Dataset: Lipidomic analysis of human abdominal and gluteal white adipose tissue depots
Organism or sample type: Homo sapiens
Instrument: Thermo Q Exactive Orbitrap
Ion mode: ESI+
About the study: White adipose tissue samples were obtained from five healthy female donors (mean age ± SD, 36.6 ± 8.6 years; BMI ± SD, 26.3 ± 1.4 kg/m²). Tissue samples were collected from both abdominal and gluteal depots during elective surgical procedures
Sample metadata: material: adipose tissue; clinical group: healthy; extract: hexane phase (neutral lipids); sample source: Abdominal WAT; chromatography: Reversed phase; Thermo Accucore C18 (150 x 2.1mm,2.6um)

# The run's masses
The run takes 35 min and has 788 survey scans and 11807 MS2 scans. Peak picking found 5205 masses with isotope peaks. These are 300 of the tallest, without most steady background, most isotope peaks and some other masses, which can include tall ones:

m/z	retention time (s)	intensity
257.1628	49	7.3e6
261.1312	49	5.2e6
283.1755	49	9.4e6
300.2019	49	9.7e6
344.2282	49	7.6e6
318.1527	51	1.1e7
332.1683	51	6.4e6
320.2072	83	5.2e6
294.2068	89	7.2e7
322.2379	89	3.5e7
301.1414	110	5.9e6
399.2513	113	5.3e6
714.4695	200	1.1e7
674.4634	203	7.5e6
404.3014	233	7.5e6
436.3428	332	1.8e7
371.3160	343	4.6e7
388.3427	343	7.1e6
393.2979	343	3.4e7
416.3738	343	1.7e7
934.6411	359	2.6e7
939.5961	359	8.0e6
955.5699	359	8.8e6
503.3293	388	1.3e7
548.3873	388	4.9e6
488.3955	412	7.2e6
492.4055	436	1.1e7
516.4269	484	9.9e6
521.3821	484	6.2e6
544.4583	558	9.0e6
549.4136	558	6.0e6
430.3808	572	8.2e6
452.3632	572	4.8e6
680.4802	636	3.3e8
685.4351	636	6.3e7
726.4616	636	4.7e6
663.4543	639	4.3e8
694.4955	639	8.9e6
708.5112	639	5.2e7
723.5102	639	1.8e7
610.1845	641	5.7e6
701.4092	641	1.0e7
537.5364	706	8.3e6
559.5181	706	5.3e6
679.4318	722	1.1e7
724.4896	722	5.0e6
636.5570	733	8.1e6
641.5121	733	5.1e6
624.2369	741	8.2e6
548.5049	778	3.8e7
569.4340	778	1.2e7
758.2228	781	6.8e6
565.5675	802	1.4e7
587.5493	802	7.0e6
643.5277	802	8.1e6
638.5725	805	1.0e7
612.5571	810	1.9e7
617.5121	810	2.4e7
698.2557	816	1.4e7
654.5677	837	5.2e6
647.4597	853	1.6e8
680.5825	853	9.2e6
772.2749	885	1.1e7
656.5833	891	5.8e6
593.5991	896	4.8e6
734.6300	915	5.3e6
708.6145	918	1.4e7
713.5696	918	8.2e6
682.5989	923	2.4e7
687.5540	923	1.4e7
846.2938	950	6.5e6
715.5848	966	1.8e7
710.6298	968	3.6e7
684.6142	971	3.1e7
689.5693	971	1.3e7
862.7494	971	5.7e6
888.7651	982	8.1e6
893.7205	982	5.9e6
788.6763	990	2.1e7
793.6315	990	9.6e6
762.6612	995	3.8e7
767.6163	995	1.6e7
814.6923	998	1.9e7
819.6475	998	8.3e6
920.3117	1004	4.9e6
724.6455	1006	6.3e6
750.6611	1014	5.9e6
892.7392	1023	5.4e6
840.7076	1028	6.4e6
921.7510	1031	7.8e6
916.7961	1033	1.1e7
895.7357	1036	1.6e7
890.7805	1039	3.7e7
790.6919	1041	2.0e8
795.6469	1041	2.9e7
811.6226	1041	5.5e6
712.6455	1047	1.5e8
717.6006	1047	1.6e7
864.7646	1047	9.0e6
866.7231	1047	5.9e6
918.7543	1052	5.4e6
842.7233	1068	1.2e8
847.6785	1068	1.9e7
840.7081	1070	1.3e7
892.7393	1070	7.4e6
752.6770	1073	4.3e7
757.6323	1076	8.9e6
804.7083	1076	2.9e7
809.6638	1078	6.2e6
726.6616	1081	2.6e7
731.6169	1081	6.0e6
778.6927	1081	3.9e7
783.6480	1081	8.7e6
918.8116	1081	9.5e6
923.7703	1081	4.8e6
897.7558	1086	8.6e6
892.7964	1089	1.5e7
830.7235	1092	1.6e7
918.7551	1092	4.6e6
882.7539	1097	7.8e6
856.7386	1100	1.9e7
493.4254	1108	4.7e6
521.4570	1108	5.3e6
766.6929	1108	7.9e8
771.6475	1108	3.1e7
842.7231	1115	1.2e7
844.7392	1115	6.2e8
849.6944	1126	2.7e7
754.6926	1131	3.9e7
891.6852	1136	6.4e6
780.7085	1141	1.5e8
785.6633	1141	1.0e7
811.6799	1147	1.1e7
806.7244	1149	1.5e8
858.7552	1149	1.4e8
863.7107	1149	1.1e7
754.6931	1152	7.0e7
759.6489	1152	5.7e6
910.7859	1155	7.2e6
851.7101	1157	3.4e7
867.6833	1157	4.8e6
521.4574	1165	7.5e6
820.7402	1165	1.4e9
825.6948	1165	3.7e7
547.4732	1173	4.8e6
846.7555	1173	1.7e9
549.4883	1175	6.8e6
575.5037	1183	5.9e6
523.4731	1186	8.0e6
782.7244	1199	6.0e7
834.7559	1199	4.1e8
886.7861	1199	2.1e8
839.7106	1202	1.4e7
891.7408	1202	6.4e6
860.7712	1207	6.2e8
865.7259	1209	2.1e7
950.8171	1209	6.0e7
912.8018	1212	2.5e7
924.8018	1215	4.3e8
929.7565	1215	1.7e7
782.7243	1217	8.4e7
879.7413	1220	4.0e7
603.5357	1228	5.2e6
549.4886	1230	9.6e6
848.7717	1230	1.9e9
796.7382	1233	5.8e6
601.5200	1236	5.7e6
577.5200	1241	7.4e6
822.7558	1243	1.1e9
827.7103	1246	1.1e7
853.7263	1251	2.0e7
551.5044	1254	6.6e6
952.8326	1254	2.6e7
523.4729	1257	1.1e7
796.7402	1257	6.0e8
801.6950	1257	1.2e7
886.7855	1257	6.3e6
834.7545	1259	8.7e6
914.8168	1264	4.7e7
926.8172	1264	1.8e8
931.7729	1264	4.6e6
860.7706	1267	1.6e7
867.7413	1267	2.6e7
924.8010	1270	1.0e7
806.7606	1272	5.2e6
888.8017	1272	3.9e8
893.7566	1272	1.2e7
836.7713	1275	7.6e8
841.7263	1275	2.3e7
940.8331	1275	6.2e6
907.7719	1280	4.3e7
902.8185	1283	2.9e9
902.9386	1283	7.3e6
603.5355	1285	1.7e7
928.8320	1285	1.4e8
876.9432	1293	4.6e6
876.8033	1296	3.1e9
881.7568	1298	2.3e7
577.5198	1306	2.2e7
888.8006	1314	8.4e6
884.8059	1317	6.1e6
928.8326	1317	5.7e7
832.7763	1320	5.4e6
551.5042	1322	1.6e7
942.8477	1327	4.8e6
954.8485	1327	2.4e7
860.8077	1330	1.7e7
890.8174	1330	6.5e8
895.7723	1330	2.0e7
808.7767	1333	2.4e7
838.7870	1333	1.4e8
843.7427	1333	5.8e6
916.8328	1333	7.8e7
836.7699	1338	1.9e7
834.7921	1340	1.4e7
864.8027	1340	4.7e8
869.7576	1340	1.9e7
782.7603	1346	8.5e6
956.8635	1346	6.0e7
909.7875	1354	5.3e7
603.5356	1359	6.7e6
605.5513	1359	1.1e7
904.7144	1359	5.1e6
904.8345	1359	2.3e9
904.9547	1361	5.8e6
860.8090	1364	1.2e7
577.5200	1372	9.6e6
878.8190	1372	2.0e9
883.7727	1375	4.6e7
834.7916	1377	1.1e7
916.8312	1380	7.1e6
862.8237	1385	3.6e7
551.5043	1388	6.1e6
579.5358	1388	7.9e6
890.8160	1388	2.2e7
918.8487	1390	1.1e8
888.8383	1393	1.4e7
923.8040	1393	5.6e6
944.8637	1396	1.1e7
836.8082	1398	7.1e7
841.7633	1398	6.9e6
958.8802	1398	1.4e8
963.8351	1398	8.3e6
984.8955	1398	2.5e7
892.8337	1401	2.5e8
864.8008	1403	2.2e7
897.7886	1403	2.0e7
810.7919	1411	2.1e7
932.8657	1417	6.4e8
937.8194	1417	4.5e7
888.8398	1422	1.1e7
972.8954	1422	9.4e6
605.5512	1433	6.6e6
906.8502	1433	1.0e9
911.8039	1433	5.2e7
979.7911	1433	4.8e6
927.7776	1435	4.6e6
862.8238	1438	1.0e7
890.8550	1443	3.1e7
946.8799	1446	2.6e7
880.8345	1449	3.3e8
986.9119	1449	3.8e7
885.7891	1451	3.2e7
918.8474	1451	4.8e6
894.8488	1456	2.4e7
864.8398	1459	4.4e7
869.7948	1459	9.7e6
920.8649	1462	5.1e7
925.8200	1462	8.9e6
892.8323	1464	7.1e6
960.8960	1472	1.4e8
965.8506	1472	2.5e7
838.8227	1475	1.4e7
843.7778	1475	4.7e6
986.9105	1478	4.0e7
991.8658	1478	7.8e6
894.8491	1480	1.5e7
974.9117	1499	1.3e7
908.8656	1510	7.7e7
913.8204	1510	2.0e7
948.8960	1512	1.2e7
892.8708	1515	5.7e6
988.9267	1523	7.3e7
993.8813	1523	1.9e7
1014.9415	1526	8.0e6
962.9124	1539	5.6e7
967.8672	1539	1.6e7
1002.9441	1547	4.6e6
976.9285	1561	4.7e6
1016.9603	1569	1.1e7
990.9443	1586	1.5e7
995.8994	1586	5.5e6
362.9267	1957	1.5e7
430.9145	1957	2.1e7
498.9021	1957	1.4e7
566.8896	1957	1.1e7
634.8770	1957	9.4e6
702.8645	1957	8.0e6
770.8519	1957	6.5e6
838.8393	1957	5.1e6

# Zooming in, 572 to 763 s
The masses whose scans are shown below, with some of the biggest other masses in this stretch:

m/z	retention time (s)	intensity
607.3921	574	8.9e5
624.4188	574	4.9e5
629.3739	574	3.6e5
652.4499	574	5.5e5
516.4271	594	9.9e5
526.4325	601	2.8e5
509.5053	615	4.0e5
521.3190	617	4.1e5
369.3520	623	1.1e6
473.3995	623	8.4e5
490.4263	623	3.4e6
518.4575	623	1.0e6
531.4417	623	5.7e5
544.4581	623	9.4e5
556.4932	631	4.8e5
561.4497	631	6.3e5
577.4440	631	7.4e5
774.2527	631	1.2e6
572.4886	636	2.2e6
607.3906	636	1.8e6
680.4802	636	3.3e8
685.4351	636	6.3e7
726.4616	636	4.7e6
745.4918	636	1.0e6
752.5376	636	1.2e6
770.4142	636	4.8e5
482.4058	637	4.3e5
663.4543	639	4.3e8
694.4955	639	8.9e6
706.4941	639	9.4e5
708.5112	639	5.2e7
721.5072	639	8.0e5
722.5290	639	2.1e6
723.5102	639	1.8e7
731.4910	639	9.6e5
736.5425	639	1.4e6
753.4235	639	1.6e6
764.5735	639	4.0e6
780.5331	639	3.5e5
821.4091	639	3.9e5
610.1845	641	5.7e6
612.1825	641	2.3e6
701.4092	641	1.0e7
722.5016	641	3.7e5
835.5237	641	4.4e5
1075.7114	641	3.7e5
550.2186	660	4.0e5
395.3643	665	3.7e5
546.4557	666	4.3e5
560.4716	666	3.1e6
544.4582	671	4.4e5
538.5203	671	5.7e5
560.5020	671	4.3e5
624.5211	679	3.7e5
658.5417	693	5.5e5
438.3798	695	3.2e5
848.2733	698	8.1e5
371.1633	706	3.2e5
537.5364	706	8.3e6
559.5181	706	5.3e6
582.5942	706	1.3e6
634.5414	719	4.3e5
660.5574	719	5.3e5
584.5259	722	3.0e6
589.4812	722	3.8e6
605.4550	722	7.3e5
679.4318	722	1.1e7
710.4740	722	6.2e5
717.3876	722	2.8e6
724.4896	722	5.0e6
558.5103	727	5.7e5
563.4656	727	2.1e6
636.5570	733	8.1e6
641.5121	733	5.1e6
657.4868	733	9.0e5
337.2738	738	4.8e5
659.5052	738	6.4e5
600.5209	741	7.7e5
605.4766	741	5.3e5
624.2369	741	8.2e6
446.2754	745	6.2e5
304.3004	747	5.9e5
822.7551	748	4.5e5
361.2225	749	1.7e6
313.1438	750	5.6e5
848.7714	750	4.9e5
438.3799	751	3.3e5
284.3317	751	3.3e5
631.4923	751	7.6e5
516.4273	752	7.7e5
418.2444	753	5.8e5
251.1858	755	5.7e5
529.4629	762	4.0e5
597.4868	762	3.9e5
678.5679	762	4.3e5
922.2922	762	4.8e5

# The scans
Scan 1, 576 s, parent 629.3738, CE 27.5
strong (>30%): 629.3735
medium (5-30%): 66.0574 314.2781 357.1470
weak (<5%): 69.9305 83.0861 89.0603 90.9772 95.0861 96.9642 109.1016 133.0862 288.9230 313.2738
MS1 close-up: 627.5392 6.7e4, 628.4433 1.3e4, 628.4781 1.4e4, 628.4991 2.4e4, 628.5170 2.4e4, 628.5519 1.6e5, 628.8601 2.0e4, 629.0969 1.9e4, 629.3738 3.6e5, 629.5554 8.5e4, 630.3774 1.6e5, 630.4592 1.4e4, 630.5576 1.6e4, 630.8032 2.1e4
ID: Ion formula C38H55NaO4P+; adduct and structure open. Another ion of the same compound would help confirm this.

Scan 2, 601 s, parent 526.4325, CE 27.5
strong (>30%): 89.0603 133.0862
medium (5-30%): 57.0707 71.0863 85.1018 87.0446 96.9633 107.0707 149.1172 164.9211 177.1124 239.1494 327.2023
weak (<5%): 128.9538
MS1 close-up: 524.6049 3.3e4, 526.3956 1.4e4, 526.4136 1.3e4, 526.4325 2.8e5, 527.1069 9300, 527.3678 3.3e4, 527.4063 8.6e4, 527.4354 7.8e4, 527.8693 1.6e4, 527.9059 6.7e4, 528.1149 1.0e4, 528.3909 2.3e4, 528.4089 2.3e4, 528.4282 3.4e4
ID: Ion C27H60NO8+, likely [M+NH4]+ of C27H56O8; structure open.
Ranked candidates for C27H56O8 [M+NH4]+:
- 0.13 CCCCCCCCCCCCCOCCOCCOCCOCCOCCOCCOCCO
- 0.07 CC(C)CCCCCCCCCCOCCOCCOCCOCCOCCOCCOCCO
- 0.04 CCCCCCCCCCCC(C)OCCOCCOCCOCCOCCOCCOCCO (in silico)
- 0.76 something else
Assigned peaks:
- m/z 57.0707 C4H9+
- m/z 71.0863 C5H11+
- m/z 85.1018 C6H13+
- m/z 87.0446 C4H7O2+
- m/z 107.0707 C4H11O3+
- m/z 149.1172 C7H17O3+
- m/z 239.1494 C10H23O6+
- m/z 327.2023 C14H31O8+

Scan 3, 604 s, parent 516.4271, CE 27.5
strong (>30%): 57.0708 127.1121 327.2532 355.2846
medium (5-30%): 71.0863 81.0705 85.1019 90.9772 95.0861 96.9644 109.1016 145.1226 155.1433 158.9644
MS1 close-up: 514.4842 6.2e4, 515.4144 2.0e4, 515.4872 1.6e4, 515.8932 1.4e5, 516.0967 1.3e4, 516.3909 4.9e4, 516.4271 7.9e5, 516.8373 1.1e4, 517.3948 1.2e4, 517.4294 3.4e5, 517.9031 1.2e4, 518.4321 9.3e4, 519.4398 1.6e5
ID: Ion formula C29H58NO6+; adduct and structure open.
Assigned peaks:
- m/z 57.0708 C4H9+
- m/z 71.0863 C5H11+
- m/z 81.0705 C6H9+
- m/z 85.1019 C6H13+
- m/z 95.0861 C7H11+
- m/z 109.1016 C8H13+
- m/z 127.1121 C8H15O+
- m/z 145.1226 C8H17O2+
- m/z 155.1433 C10H19O+

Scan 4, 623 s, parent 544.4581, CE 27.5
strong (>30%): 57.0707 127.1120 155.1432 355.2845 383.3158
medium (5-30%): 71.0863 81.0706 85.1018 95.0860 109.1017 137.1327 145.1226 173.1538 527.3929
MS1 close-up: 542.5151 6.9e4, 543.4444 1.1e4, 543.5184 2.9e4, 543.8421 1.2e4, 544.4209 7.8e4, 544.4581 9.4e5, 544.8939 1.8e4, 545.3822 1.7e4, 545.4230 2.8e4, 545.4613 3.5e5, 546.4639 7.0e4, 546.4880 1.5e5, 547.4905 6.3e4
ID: Ion formula C31H62NO6+; adduct and structure open. Class: Glycerolipids.
Assigned peaks:
- m/z 57.0707 C4H9+
- m/z 71.0863 C5H11+
- m/z 81.0706 C6H9+
- m/z 85.1018 C6H13+
- m/z 95.0860 C7H11+
- m/z 109.1017 C8H13+
- m/z 127.1120 C8H15O+
- m/z 137.1327 C10H17+
- m/z 145.1226 C8H17O2+
- m/z 155.1432 C10H19O+
- m/z 173.1538 C10H21O2+

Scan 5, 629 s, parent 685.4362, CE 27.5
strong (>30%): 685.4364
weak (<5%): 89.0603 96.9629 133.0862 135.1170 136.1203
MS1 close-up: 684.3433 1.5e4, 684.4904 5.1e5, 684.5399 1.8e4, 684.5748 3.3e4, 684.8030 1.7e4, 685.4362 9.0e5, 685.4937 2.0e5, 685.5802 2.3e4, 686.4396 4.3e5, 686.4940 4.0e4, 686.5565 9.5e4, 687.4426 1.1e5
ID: Ion formula C42H63NaO4P+; adduct and structure open. Another ion of the same compound would help confirm this.

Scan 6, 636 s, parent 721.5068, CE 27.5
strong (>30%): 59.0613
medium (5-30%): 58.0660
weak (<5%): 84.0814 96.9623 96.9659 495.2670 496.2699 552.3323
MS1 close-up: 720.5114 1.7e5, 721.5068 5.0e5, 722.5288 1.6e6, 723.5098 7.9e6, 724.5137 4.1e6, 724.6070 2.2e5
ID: Low-mass fragments fit 59.0613 C2H7N2+, 58.0660 C3H8N+.

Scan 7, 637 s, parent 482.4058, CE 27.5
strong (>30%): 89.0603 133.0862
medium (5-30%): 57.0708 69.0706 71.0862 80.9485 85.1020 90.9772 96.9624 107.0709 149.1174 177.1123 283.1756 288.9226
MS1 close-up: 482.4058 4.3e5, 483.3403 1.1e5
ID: Ion C25H56NO7+, likely [M+NH4]+ of C25H52O7; structure open.
Ranked candidates for C25H52O7 [M+NH4]+:
- 0.15 CCCCCCCCCCCCCOCCOCCOCCOCCOCCOCCO
- 0.08 CCCCCCCCCCCC(C)OCCOCCOCCOCCOCCOCCO (in silico)
- 0.77 something else
Assigned peaks:
- m/z 57.0708 C4H9+
- m/z 69.0706 C5H9+
- m/z 71.0862 C5H11+
- m/z 85.1020 C6H13+
- m/z 107.0709 C4H11O3+
- m/z 149.1174 C7H17O3+
- m/z 283.1756 C12H27O7+

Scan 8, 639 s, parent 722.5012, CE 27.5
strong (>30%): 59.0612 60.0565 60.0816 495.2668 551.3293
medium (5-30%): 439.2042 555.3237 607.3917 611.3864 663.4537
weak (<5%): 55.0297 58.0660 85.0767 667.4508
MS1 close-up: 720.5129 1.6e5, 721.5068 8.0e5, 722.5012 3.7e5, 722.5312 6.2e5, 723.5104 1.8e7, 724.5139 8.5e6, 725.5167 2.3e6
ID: Low-mass fragments fit 60.0816 C3H10N+, 59.0612 C2H7N2+. The spectrum may be mixed.

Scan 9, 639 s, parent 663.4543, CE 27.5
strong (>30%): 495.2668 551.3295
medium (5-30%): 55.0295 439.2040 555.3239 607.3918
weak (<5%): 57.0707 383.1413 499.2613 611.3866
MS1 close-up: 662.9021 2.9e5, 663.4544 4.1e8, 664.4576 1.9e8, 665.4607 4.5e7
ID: Appears at about the same time as scan 5, and together they fit one molecule, C42H63O4P, as [M+Na]+ there and [M+H]+ here. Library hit: Tris(2,4-di-tert-butylphenyl)phosphate; C42H63O4P; [M+H]+; CC(C)(C)c1ccc(OP(=O)(Oc2ccc(C(C)(C)C)cc2C(C)(C)C)Oc2ccc(C(C)(C)C)cc2C(C)(C)C)c(C(C)(C)C)c1.
Assigned peaks:
- m/z 383.1413 C22H24O4P+
- m/z 439.2040 C26H32O4P+
- m/z 495.2668 C30H40O4P+
- m/z 551.3295 C34H48O4P+
- m/z 607.3918 C38H56O4P+ (loss of C4H8)

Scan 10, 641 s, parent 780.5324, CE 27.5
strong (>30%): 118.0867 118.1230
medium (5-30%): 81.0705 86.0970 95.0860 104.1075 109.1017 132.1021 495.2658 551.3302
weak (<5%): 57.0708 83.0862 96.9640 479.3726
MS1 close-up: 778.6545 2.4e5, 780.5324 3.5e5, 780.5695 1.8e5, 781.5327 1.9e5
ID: Low-mass fragments fit 118.1230 C6H16NO+, 118.0867 C5H12NO2+, 109.1017 C8H13+, 104.1075 C5H14NO+, 95.0860 C7H11+, 86.0970 C5H12N+, 81.0705 C6H9+.

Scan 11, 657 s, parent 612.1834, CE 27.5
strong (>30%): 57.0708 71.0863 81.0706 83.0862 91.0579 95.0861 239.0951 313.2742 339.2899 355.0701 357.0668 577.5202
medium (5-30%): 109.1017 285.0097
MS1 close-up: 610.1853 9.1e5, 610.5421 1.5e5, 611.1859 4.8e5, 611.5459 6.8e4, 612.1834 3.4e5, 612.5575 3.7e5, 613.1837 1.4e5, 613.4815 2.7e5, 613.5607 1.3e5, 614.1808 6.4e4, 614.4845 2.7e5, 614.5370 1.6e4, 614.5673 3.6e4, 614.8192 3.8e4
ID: Low-mass fragments fit 109.1017 C8H13+, 95.0861 C7H11+, 83.0862 C6H11+, 81.0706 C6H9+, 71.0863 C5H11+. The spectrum may be mixed.

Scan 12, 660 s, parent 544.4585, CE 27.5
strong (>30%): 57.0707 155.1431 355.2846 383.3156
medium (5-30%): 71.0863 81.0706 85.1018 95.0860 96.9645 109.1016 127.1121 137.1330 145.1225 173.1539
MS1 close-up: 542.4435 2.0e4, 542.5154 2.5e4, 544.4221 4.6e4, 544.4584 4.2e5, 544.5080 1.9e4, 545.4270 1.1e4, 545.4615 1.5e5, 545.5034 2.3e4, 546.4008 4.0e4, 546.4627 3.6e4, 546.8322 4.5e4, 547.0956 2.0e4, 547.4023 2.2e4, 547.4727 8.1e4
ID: Ion formula C31H62NO6+; adduct and structure open.
Assigned peaks:
- m/z 57.0707 C4H9+
- m/z 71.0863 C5H11+
- m/z 81.0706 C6H9+
- m/z 85.1018 C6H13+
- m/z 95.0860 C7H11+
- m/z 109.1016 C8H13+
- m/z 127.1121 C8H15O+
- m/z 137.1330 C10H17+
- m/z 145.1225 C8H17O2+
- m/z 155.1431 C10H19O+
- m/z 173.1539 C10H21O2+

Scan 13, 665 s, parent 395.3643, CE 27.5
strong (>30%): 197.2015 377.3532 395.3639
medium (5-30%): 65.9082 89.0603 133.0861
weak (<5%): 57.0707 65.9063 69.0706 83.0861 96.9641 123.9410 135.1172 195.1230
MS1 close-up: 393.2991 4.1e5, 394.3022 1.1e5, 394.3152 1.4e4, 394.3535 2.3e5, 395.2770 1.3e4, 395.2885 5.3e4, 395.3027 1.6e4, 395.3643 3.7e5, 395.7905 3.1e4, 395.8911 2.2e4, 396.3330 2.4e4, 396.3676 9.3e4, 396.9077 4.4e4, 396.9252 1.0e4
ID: Ion formula probably C24H47N2O2+.
Ranked candidates for C24H46N2O2 [M+H]+:
- 0.35 1,14-diazacyclohexacosane-2,15-dione, O=C1CCCCCCCCCCCNC(=O)CCCCCCCCCCCN1
- 0.65 something else
Assigned peaks:
- m/z 57.0707 C4H9+
- m/z 69.0706 C5H9+
- m/z 83.0861 C6H11+
- m/z 197.2015 C12H25N2+
- m/z 377.3532 C24H45N2O+ (loss of H2O)
- m/z 395.3639 precursor

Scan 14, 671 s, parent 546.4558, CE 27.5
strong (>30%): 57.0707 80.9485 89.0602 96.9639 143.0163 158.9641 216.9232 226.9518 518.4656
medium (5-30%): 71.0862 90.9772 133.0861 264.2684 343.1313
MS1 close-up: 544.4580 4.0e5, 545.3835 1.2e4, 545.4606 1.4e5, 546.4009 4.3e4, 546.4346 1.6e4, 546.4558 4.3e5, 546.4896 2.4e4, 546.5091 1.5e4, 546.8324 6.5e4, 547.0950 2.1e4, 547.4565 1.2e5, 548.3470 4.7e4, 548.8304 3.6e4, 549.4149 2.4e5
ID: Low-mass fragments fit 89.0602 C4H9O2+, 71.0862 C5H11+, 57.0707 C4H9+.

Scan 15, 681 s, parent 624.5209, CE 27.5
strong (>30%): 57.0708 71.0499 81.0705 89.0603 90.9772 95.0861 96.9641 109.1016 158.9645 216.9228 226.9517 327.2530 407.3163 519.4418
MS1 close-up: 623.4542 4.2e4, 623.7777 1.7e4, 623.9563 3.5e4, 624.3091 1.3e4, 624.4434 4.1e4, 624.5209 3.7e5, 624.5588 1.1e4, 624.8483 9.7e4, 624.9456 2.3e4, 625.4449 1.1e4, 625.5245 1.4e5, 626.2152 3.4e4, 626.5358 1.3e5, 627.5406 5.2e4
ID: Ion formula probably C37H70NO6+.
Assigned peaks:
- m/z 57.0708 C4H9+
- m/z 71.0499 C4H7O+
- m/z 81.0705 C6H9+
- m/z 95.0861 C7H11+
- m/z 109.1016 C8H13+
- m/z 407.3163 C25H43O4+
- m/z 519.4418 C33H59O4+

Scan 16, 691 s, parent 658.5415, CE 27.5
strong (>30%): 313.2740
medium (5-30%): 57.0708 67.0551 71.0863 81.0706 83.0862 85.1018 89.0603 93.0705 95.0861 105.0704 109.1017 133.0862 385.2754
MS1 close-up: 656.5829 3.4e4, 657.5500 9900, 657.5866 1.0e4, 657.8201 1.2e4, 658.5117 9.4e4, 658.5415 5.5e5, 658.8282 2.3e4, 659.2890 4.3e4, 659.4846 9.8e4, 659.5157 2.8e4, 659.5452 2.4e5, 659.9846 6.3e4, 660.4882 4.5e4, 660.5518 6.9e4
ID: Ion formula C41H72NO5+; adduct and structure open.
Assigned peaks:
- m/z 57.0708 C4H9+
- m/z 67.0551 C5H7+
- m/z 71.0863 C5H11+
- m/z 81.0706 C6H9+
- m/z 83.0862 C6H11+
- m/z 85.1018 C6H13+
- m/z 93.0705 C7H9+
- m/z 95.0861 C7H11+
- m/z 105.0704 C8H9+
- m/z 109.1017 C8H13+
- m/z 385.2754 C25H37O3+

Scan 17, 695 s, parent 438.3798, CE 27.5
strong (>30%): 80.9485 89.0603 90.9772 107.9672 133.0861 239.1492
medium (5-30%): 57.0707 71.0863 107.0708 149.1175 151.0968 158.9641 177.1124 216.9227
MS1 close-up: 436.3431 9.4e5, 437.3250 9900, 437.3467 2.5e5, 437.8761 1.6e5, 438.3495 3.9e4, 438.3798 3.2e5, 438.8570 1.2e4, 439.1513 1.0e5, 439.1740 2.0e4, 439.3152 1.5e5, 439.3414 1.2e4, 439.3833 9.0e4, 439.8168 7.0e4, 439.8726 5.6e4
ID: Ion C23H52NO6+, likely [M+NH4]+ of C23H48O6; structure open.
Assigned peaks:
- m/z 57.0707 C4H9+
- m/z 71.0863 C5H11+
- m/z 107.0708 C4H11O3+
- m/z 149.1175 C7H17O3+
- m/z 151.0968 C6H15O4+
- m/z 239.1492 C10H23O6+

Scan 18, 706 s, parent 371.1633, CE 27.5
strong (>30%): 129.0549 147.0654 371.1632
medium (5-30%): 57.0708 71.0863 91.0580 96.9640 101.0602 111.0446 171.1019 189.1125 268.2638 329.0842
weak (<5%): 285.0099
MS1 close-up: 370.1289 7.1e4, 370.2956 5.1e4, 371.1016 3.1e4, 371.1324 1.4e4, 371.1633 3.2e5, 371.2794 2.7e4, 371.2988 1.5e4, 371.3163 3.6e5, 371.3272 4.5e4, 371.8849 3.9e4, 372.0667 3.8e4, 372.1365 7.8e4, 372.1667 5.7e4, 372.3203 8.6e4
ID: Ion formula probably C20H28KO4+. May be an in-source fragment. The spectrum may be mixed.
Assigned peaks:
- m/z 57.0708 C4H9+
- m/z 71.0863 C5H11+
- m/z 101.0602 C5H9O2+
- m/z 111.0446 C6H7O2+
- m/z 129.0549 C6H9O3+
- m/z 147.0654 C6H11O4+
- m/z 171.1019 C9H15O3+
- m/z 189.1125 C9H17O4+
- m/z 371.1632 precursor

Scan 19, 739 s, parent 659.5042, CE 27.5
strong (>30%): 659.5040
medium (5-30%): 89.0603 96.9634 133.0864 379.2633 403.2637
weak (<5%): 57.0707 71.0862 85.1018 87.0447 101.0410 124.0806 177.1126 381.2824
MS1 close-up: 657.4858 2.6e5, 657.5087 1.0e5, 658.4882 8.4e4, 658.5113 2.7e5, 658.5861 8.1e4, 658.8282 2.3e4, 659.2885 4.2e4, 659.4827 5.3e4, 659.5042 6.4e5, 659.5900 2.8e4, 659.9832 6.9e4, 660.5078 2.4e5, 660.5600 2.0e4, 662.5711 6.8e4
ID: Low-mass fragments fit 133.0864 C6H13O3+, 89.0603 C4H9O2+, 87.0447 C4H7O2+, 85.1018 C6H13+, 71.0862 C5H11+, 57.0707 C4H9+.

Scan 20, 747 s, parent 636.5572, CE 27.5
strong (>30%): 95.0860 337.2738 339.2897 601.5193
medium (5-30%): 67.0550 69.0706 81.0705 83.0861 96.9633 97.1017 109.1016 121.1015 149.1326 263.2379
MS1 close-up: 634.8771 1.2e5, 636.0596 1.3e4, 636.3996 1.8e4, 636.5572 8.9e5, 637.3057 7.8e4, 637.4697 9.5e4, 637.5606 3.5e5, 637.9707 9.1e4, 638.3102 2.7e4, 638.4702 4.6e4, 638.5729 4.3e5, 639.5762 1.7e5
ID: The fragments point to diacylglycerol: DG 18:1_18:2, C39H70O5, [M+NH4]+.
Assigned peaks:
- m/z 67.0550 C5H7+
- m/z 69.0706 C5H9+
- m/z 81.0705 C6H9+
- m/z 83.0861 C6H11+
- m/z 95.0860 C7H11+
- m/z 97.1017 C7H13+
- m/z 109.1016 C8H13+
- m/z 149.1326 C11H17+
- m/z 263.2379 C18H31O+
- m/z 339.2897 C21H39O3+

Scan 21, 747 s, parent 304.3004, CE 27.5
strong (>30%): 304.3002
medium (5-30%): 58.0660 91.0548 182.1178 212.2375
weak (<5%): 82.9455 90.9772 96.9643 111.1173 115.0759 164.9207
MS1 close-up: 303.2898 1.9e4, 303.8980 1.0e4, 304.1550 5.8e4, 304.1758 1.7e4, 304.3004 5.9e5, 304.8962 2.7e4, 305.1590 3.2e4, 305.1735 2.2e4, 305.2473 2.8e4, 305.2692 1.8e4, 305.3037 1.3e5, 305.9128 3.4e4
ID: Benzododecinium, CCCCCCCCCCCC[N+](C)(C)Cc1ccccc1 or a close isomer (C21H38N, [M]+).
Assigned peaks:
- m/z 58.0660 C3H8N+
- m/z 91.0548 C7H7+
- m/z 212.2375 C14H30N+ (loss of C7H8)
- m/z 304.3002 precursor

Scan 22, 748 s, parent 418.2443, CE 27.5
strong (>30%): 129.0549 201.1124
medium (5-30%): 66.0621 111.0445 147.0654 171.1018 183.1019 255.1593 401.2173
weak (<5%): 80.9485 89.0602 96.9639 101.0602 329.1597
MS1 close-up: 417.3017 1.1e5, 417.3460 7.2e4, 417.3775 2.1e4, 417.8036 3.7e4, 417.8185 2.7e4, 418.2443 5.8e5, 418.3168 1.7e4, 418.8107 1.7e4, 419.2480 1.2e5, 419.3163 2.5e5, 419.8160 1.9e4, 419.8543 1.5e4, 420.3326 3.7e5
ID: Ion formula C20H36NO8+; adduct and structure open.
Assigned peaks:
- m/z 101.0602 C5H9O2+
- m/z 111.0445 C6H7O2+
- m/z 129.0549 C6H9O3+
- m/z 147.0654 C6H11O4+
- m/z 171.1018 C9H15O3+
- m/z 183.1019 C10H15O3+
- m/z 201.1124 C10H17O4+
- m/z 255.1593 C14H23O4+

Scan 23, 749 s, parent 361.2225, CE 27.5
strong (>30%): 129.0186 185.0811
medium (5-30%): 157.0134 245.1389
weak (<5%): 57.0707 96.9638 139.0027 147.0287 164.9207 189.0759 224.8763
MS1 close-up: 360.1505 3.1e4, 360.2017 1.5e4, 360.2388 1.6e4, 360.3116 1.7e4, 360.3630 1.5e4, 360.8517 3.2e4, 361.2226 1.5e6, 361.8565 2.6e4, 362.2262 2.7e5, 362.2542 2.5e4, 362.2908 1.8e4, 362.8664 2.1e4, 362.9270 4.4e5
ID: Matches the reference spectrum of Tributyl citrate. Formula C18H32O7, ion [M+H]+, structure CCCCOC(=O)CC(O)(CC(=O)OCCCC)C(=O)OCCCC.
Assigned peaks:
- m/z 57.0707 C4H9+ from *CCCC
- m/z 129.0186 C5H5O4+
- m/z 157.0134 C6H5O5+
- m/z 185.0811 C9H13O4+

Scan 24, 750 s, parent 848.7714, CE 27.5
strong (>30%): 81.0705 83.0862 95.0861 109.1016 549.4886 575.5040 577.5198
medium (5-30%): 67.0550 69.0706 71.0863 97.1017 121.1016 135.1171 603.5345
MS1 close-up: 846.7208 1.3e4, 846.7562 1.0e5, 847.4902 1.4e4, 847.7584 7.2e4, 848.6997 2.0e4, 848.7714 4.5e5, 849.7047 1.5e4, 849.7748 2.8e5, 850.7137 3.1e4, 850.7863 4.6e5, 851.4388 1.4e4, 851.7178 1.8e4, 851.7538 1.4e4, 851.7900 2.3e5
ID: Lipid: TG 50:2 (C53H98O6, [M+NH4]+).
Assigned peaks:
- m/z 67.0550 C5H7+
- m/z 69.0706 C5H9+
- m/z 71.0863 C5H11+
- m/z 81.0705 C6H9+
- m/z 83.0862 C6H11+
- m/z 95.0861 C7H11+
- m/z 97.1017 C7H13+
- m/z 109.1016 C8H13+
- m/z 549.4886 C35H65O4+
- m/z 575.5040 C37H67O4+
- m/z 577.5198 C37H69O4+

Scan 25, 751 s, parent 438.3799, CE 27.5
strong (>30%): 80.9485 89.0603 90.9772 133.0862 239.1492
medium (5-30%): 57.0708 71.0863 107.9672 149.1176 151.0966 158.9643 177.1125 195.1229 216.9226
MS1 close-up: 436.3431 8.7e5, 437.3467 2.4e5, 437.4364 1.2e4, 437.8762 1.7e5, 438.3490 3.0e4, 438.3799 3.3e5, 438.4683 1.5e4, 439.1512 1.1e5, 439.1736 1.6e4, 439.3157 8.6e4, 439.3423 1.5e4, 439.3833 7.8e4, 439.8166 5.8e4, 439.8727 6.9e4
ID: Ion C23H52NO6+, likely [M+NH4]+ of C23H48O6; structure open.
Assigned peaks:
- m/z 57.0708 C4H9+
- m/z 71.0863 C5H11+
- m/z 149.1176 C7H17O3+
- m/z 151.0966 C6H15O4+
- m/z 195.1229 C8H19O5+
- m/z 239.1492 C10H23O6+

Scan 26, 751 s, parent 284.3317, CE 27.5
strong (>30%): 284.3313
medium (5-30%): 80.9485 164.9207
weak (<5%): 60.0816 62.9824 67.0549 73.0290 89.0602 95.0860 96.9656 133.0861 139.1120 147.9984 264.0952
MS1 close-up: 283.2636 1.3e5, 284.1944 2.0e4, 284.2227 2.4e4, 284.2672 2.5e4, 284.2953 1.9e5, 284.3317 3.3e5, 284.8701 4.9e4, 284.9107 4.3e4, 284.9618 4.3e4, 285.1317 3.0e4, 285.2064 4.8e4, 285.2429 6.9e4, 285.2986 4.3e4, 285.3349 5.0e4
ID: Ion formula probably C19H42N+. This spectrum alone may not be enough to confirm it. The spectrum may be mixed.

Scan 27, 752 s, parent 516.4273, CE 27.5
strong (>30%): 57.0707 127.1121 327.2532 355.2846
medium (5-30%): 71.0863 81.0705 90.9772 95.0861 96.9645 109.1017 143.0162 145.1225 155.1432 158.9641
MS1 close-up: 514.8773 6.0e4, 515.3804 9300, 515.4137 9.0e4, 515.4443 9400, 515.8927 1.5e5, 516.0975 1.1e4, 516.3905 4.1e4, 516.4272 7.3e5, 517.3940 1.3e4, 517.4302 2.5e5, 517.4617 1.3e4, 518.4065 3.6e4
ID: Ion C29H58NO6+, likely [M+NH4]+ of C29H54O6; structure open. Class: Glycerolipids.
Assigned peaks:
- m/z 57.0707 C4H9+
- m/z 71.0863 C5H11+
- m/z 81.0705 C6H9+
- m/z 95.0861 C7H11+
- m/z 109.1017 C8H13+
- m/z 127.1121 C8H15O+
- m/z 145.1225 C8H17O2+
- m/z 155.1432 C10H19O+
- m/z 355.2846 C21H39O4+

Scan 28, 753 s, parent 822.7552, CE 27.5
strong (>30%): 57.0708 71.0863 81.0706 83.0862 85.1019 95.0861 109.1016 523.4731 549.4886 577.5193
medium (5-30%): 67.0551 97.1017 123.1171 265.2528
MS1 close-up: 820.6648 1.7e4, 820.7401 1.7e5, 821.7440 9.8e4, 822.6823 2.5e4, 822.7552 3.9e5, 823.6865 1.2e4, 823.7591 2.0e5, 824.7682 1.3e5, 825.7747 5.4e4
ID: [M+NH4]+ of TG 48:1, C51H96O6 (rule-based lipid annotation).
Assigned peaks:
- m/z 57.0708 C4H9+
- m/z 67.0551 C5H7+
- m/z 71.0863 C5H11+
- m/z 81.0706 C6H9+
- m/z 83.0862 C6H11+
- m/z 85.1019 C6H13+
- m/z 95.0861 C7H11+
- m/z 97.1017 C7H13+
- m/z 109.1016 C8H13+
- m/z 523.4731 C33H63O4+
- m/z 549.4886 C35H65O4+

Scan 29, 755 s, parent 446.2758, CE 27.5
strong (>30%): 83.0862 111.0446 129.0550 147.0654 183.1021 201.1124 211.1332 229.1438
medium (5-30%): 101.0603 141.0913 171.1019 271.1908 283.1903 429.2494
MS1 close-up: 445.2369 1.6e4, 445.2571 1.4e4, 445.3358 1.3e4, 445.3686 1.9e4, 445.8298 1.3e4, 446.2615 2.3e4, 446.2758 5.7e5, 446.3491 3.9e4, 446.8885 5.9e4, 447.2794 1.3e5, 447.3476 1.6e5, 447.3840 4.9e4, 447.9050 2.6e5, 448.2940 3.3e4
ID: Ion C22H40NO8+, likely [M+NH4]+ of C22H36O8; structure open.
Ranked candidates for C22H36O8 [M+NH4]+:
- 0.09 O=C1CCCCC(=O)OCCCCOC(=O)CCCCC(=O)OCCCCCCO1 (in silico)
- 0.04 CC1(C)COC(=O)CCCCC(=O)OCC(C)(C)COC(=O)CCCCC(=O)OC1
- 0.03 O=C1CCCCCCC(=O)OCCCCOC(=O)CCCCC(=O)OCCCCO1 (in silico)
- 0.84 something else
Assigned peaks:
- m/z 83.0862 C6H11+
- m/z 101.0603 C5H9O2+
- m/z 111.0446 C6H7O2+
- m/z 129.0550 C6H9O3+
- m/z 141.0913 C8H13O2+
- m/z 147.0654 C6H11O4+
- m/z 171.1019 C9H15O3+
- m/z 183.1021 C10H15O3+
- m/z 201.1124 C10H17O4+
- m/z 211.1332 C12H19O3+
- m/z 229.1438 C12H21O4+
- m/z 271.1908 C15H27O4+
- m/z 429.2494 C22H37O8+ (loss of NH3)

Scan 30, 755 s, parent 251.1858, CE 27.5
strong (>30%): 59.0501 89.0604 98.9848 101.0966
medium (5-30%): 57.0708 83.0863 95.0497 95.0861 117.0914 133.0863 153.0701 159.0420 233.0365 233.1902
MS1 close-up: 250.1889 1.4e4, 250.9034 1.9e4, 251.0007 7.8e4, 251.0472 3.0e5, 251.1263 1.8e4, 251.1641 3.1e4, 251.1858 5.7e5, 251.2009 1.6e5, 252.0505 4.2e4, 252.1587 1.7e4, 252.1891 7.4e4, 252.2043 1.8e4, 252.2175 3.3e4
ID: Ion C12H27O5+, likely [M+H]+ of C12H26O5; structure open.
Assigned peaks:
- m/z 57.0708 C4H9+
- m/z 59.0501 C3H7O+
- m/z 83.0863 C6H11+
- m/z 89.0604 C4H9O2+
- m/z 95.0497 C6H7O+
- m/z 95.0861 C7H11+
- m/z 101.0966 C6H13O+
- m/z 117.0914 C6H13O2+
- m/z 133.0863 C6H13O3+

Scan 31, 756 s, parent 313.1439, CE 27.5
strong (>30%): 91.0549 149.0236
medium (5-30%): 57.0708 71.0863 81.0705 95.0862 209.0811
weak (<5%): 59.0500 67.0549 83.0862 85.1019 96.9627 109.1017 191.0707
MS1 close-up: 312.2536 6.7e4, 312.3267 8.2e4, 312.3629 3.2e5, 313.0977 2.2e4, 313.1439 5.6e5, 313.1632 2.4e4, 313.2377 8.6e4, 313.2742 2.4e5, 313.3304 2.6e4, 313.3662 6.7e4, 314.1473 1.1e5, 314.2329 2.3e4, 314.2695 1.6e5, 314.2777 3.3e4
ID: Benzyl butyl phthalate, CCCCOC(=O)c1ccccc1C(=O)OCc1ccccc1 or a close isomer (C19H20O4, [M+H]+). Class: Benzene and substituted derivatives.
Assigned peaks:
- m/z 57.0708 C4H9+
- m/z 71.0863 C5H11+
- m/z 81.0705 C6H9+
- m/z 91.0549 C7H7+
- m/z 95.0862 C7H11+
- m/z 149.0236 C8H5O3+
- m/z 191.0707 C11H11O3+
- m/z 209.0811 C11H13O4+

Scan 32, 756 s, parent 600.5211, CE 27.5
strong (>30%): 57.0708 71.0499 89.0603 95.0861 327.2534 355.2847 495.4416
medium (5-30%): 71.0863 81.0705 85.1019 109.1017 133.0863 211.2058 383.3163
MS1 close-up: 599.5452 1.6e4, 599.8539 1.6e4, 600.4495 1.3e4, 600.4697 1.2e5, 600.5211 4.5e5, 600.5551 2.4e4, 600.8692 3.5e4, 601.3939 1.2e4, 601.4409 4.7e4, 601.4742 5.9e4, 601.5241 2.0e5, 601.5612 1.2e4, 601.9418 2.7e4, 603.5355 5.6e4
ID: Lipid: TG 32:0 (C35H66O6, [M+NH4]+).
Assigned peaks:
- m/z 57.0708 C4H9+
- m/z 71.0499 C4H7O+
- m/z 71.0863 C5H11+
- m/z 81.0705 C6H9+
- m/z 85.1019 C6H13+
- m/z 95.0861 C7H11+
- m/z 109.1017 C8H13+
- m/z 211.2058 C14H27O+
- m/z 327.2534 C19H35O4+
- m/z 355.2847 C21H39O4+
- m/z 383.3163 C23H43O4+
- m/z 495.4416 C31H59O4+

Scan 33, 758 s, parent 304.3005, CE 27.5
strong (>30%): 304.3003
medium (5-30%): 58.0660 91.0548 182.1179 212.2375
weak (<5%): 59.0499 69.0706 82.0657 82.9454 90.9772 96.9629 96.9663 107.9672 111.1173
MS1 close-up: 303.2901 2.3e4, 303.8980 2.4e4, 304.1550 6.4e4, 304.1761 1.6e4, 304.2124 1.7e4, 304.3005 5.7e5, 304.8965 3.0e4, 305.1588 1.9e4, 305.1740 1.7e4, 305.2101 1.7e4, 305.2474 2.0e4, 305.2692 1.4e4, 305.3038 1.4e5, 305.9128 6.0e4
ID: Benzododecinium, CCCCCCCCCCCC[N+](C)(C)Cc1ccccc1 or a close isomer (C21H38N, [M]+).
Assigned peaks:
- m/z 58.0660 C3H8N+
- m/z 91.0548 C7H7+
- m/z 111.1173 C8H15+
- m/z 212.2375 C14H30N+ (loss of C7H8)
- m/z 304.3003 precursor

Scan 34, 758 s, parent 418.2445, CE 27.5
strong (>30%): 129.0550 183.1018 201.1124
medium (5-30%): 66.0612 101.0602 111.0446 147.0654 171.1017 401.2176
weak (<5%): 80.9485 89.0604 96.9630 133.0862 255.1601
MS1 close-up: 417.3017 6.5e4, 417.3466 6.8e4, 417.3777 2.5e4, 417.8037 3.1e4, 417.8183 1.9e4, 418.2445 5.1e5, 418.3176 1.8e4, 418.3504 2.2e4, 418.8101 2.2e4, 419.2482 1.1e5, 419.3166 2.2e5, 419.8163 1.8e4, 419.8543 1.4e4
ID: Ion formula C20H36NO8+; adduct and structure open.
Assigned peaks:
- m/z 101.0602 C5H9O2+
- m/z 111.0446 C6H7O2+
- m/z 129.0550 C6H9O3+
- m/z 147.0654 C6H11O4+
- m/z 171.1017 C9H15O3+
- m/z 183.1018 C10H15O3+
- m/z 201.1124 C10H17O4+
- m/z 255.1601 C14H23O4+
- m/z 401.2176 C20H33O8+ (loss of NH3)

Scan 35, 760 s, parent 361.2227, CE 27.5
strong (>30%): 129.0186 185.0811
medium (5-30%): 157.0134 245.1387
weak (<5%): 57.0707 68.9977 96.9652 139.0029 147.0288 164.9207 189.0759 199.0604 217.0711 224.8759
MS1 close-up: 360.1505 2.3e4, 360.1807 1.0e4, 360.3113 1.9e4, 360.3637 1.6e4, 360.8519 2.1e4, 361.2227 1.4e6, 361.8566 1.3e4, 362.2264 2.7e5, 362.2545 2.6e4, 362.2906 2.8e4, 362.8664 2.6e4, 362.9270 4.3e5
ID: Tributyl citrate, C18H32O7, [M+H]+, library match (level 2). SMILES C(=O)(CC(O)(CC(=O)OCCCC)C(=O)OCCCC)OCCCC.
Assigned peaks:
- m/z 57.0707 C4H9+ from *CCCC
- m/z 68.9977 C3HO2+
- m/z 129.0186 C5H5O4+
- m/z 157.0134 C6H5O5+
- m/z 185.0811 C9H13O4+

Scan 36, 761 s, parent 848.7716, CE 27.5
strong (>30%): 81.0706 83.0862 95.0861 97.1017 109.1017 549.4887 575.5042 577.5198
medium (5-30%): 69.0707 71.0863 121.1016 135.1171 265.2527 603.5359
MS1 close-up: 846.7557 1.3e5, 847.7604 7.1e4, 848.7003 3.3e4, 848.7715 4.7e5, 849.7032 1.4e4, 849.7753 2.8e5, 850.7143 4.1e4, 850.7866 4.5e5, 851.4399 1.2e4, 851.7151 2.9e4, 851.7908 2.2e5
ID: Lipid: TG 50:2 (C53H98O6, [M+NH4]+).
Assigned peaks:
- m/z 69.0707 C5H9+
- m/z 71.0863 C5H11+
- m/z 81.0706 C6H9+
- m/z 83.0862 C6H11+
- m/z 95.0861 C7H11+
- m/z 97.1017 C7H13+
- m/z 109.1017 C8H13+
- m/z 549.4887 C35H65O4+
- m/z 575.5042 C37H67O4+
- m/z 577.5198 C37H69O4+
- m/z 603.5359 C39H71O4+

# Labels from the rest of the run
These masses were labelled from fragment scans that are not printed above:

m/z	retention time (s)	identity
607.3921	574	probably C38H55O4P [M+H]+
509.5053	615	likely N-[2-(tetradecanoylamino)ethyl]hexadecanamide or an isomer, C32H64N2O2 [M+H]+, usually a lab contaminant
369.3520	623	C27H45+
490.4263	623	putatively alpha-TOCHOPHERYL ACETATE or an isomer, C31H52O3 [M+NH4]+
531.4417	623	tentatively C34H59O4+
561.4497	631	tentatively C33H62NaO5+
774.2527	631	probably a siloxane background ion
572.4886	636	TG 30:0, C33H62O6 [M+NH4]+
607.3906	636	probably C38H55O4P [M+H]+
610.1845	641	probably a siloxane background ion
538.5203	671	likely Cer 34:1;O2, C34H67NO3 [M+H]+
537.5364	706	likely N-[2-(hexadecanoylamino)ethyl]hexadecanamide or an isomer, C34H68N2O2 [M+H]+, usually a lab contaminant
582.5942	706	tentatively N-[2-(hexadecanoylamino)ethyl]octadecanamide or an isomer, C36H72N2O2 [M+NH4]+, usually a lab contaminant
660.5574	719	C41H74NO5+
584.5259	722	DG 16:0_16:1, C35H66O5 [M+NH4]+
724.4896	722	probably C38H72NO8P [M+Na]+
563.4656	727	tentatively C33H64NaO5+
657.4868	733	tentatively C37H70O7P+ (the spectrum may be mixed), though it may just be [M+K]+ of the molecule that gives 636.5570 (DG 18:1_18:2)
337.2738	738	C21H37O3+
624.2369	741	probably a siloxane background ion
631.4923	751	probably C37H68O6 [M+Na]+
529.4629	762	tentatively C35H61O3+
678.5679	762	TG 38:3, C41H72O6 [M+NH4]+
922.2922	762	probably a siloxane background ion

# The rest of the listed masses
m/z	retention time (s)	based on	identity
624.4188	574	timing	probably [M+NH4]+ of the molecule that gives 607.3921 (C38H55O4P)
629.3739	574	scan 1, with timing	probably [M+Na]+ of the molecule that gives 607.3921 (C38H55O4P)
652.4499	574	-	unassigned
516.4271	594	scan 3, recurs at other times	C29H58NO6+ (perhaps background, or a peak's tail)
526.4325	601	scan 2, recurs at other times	probably C27H56O8 [M+NH4]+ (perhaps background, or a peak's tail)
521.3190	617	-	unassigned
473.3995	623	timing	probably [M+H]+ of the molecule that gives 490.4263 (putatively alpha-TOCHOPHERYL ACETATE or an isomer)
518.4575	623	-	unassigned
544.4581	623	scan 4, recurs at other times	C31H62NO6+ (perhaps background, or a peak's tail)
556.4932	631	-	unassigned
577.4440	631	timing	probably [M+Na]+ of the molecule that gives 572.4886 (TG 30:0)
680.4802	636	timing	probably [M+NH4]+ of the molecule that gives 663.4543 (putatively Tris(2,4-di-tert-butylphenyl)phosphate), usually a lab contaminant
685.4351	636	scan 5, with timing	probably [M+Na]+ of the molecule that gives 663.4543 (putatively Tris(2,4-di-tert-butylphenyl)phosphate), usually a lab contaminant
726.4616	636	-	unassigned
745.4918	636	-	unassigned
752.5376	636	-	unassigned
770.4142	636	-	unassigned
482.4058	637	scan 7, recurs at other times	probably C25H52O7 [M+NH4]+ (perhaps background, or a peak's tail)
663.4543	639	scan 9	putatively Tris(2,4-di-tert-butylphenyl)phosphate, C42H63O4P [M+H]+, usually a lab contaminant
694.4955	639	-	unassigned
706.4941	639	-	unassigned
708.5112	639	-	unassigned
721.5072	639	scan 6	unassigned
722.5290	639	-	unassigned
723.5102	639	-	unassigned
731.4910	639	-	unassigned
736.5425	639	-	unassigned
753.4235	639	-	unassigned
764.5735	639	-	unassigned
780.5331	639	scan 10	unassigned
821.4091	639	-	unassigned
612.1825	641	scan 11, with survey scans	probably an isotope peak of 610.1845
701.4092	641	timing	probably [M+K]+ of the molecule that gives 663.4543 (putatively Tris(2,4-di-tert-butylphenyl)phosphate), usually a lab contaminant
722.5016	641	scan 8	unassigned
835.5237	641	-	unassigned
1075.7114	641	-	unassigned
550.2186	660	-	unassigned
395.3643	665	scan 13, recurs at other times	tentatively C24H47N2O2+ (perhaps background, or a peak's tail)
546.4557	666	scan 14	unassigned
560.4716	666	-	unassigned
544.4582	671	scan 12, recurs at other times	C31H62NO6+ (perhaps background, or a peak's tail)
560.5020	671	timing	probably [M+Na]+ of the molecule that gives 538.5203 (likely Cer 34:1;O2)
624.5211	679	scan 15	tentatively C37H70NO6+
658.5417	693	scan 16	C41H72NO5+
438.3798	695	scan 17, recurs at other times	probably C23H48O6 [M+NH4]+ (perhaps background, or a peak's tail)
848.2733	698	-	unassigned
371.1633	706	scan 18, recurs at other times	tentatively C20H28KO4+ (the spectrum may be mixed) (perhaps background, or a peak's tail)
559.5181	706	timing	probably [M+Na]+ of the molecule that gives 537.5364 (likely N-[2-(hexadecanoylamino)ethyl]hexadecanamide or an isomer), usually a lab contaminant
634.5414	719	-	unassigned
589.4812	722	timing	probably [M+Na]+ of the molecule that gives 584.5259 (DG 16:0_16:1)
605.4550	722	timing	probably [M+K]+ of the molecule that gives 584.5259 (DG 16:0_16:1)
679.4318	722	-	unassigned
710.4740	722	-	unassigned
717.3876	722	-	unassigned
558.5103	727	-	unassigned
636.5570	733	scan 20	DG 18:1_18:2, C39H70O5 [M+NH4]+
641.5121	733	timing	probably [M+Na]+ of the molecule that gives 636.5570 (DG 18:1_18:2)
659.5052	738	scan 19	unassigned
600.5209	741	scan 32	TG 32:0, C35H66O6 [M+NH4]+
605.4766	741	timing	probably [M+Na]+ of the molecule that gives 600.5209 (TG 32:0)
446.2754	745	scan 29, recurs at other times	probably C22H36O8 [M+NH4]+ (perhaps background, or a peak's tail)
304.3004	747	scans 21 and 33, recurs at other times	Benzododecinium or an isomer, C21H38N [M]+, usually a lab contaminant (perhaps background, or a peak's tail)
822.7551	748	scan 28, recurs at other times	TG 48:1, C51H96O6 [M+NH4]+ (perhaps background, or a peak's tail)
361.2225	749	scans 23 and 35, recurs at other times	putatively Tributyl citrate, C18H32O7 [M+H]+, usually a lab contaminant (perhaps background, or a peak's tail)
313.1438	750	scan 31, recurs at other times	Benzyl butyl phthalate or an isomer, C19H20O4 [M+H]+, usually a lab contaminant (perhaps background, or a peak's tail)
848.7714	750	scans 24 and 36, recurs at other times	TG 50:2, C53H98O6 [M+NH4]+ (perhaps background, or a peak's tail)
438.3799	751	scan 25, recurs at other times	probably C23H48O6 [M+NH4]+ (perhaps background, or a peak's tail)
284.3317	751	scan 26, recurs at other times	tentatively C19H42N+ (the spectrum may be mixed) (perhaps background, or a peak's tail)
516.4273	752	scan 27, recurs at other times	probably C29H54O6 [M+NH4]+ (perhaps background, or a peak's tail)
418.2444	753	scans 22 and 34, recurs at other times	C20H36NO8+ (perhaps background, or a peak's tail)
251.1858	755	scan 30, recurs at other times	probably C12H26O5 [M+H]+ (perhaps background, or a peak's tail)
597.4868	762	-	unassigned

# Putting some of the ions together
- At 574 s, 3 masses probably come from one molecule, C38H55O4P: 607.3921 [M+H]+, 629.3739 [M+Na]+ and 624.4188 [M+NH4]+.
- At 623 s, 2 masses probably come from one molecule, putatively alpha-TOCHOPHERYL ACETATE or an isomer (C31H52O3): 490.4263 [M+NH4]+ and 473.3995 [M+H]+.
- At 636 s, 2 masses probably come from one molecule, TG 30:0 (C33H62O6): 572.4886 [M+NH4]+ and 577.4440 [M+Na]+.
- At 639 s, 4 masses probably come from one molecule, putatively Tris(2,4-di-tert-butylphenyl)phosphate (C42H63O4P), usually a lab contaminant: 663.4543 [M+H]+, 685.4351 [M+Na]+, 680.4802 [M+NH4]+ and 701.4092 [M+K]+.
- At 671 s, 2 masses probably come from one molecule, likely Cer 34:1;O2 (C34H67NO3): 538.5203 [M+H]+ and 560.5020 [M+Na]+.
- At 706 s, 2 masses probably come from one molecule, likely N-[2-(hexadecanoylamino)ethyl]hexadecanamide or an isomer (C34H68N2O2), usually a lab contaminant: 537.5364 [M+H]+ and 559.5181 [M+Na]+.
- At 722 s, 3 masses probably come from one molecule, DG 16:0_16:1 (C35H66O5): 584.5259 [M+NH4]+, 589.4812 [M+Na]+ and 605.4550 [M+K]+.
- At 733 s, 2 masses probably come from one molecule, DG 18:1_18:2 (C39H70O5): 636.5570 [M+NH4]+ and 641.5121 [M+Na]+.
- At 741 s, 2 masses probably come from one molecule, TG 32:0 (C35H66O6): 600.5209 [M+NH4]+ and 605.4766 [M+Na]+.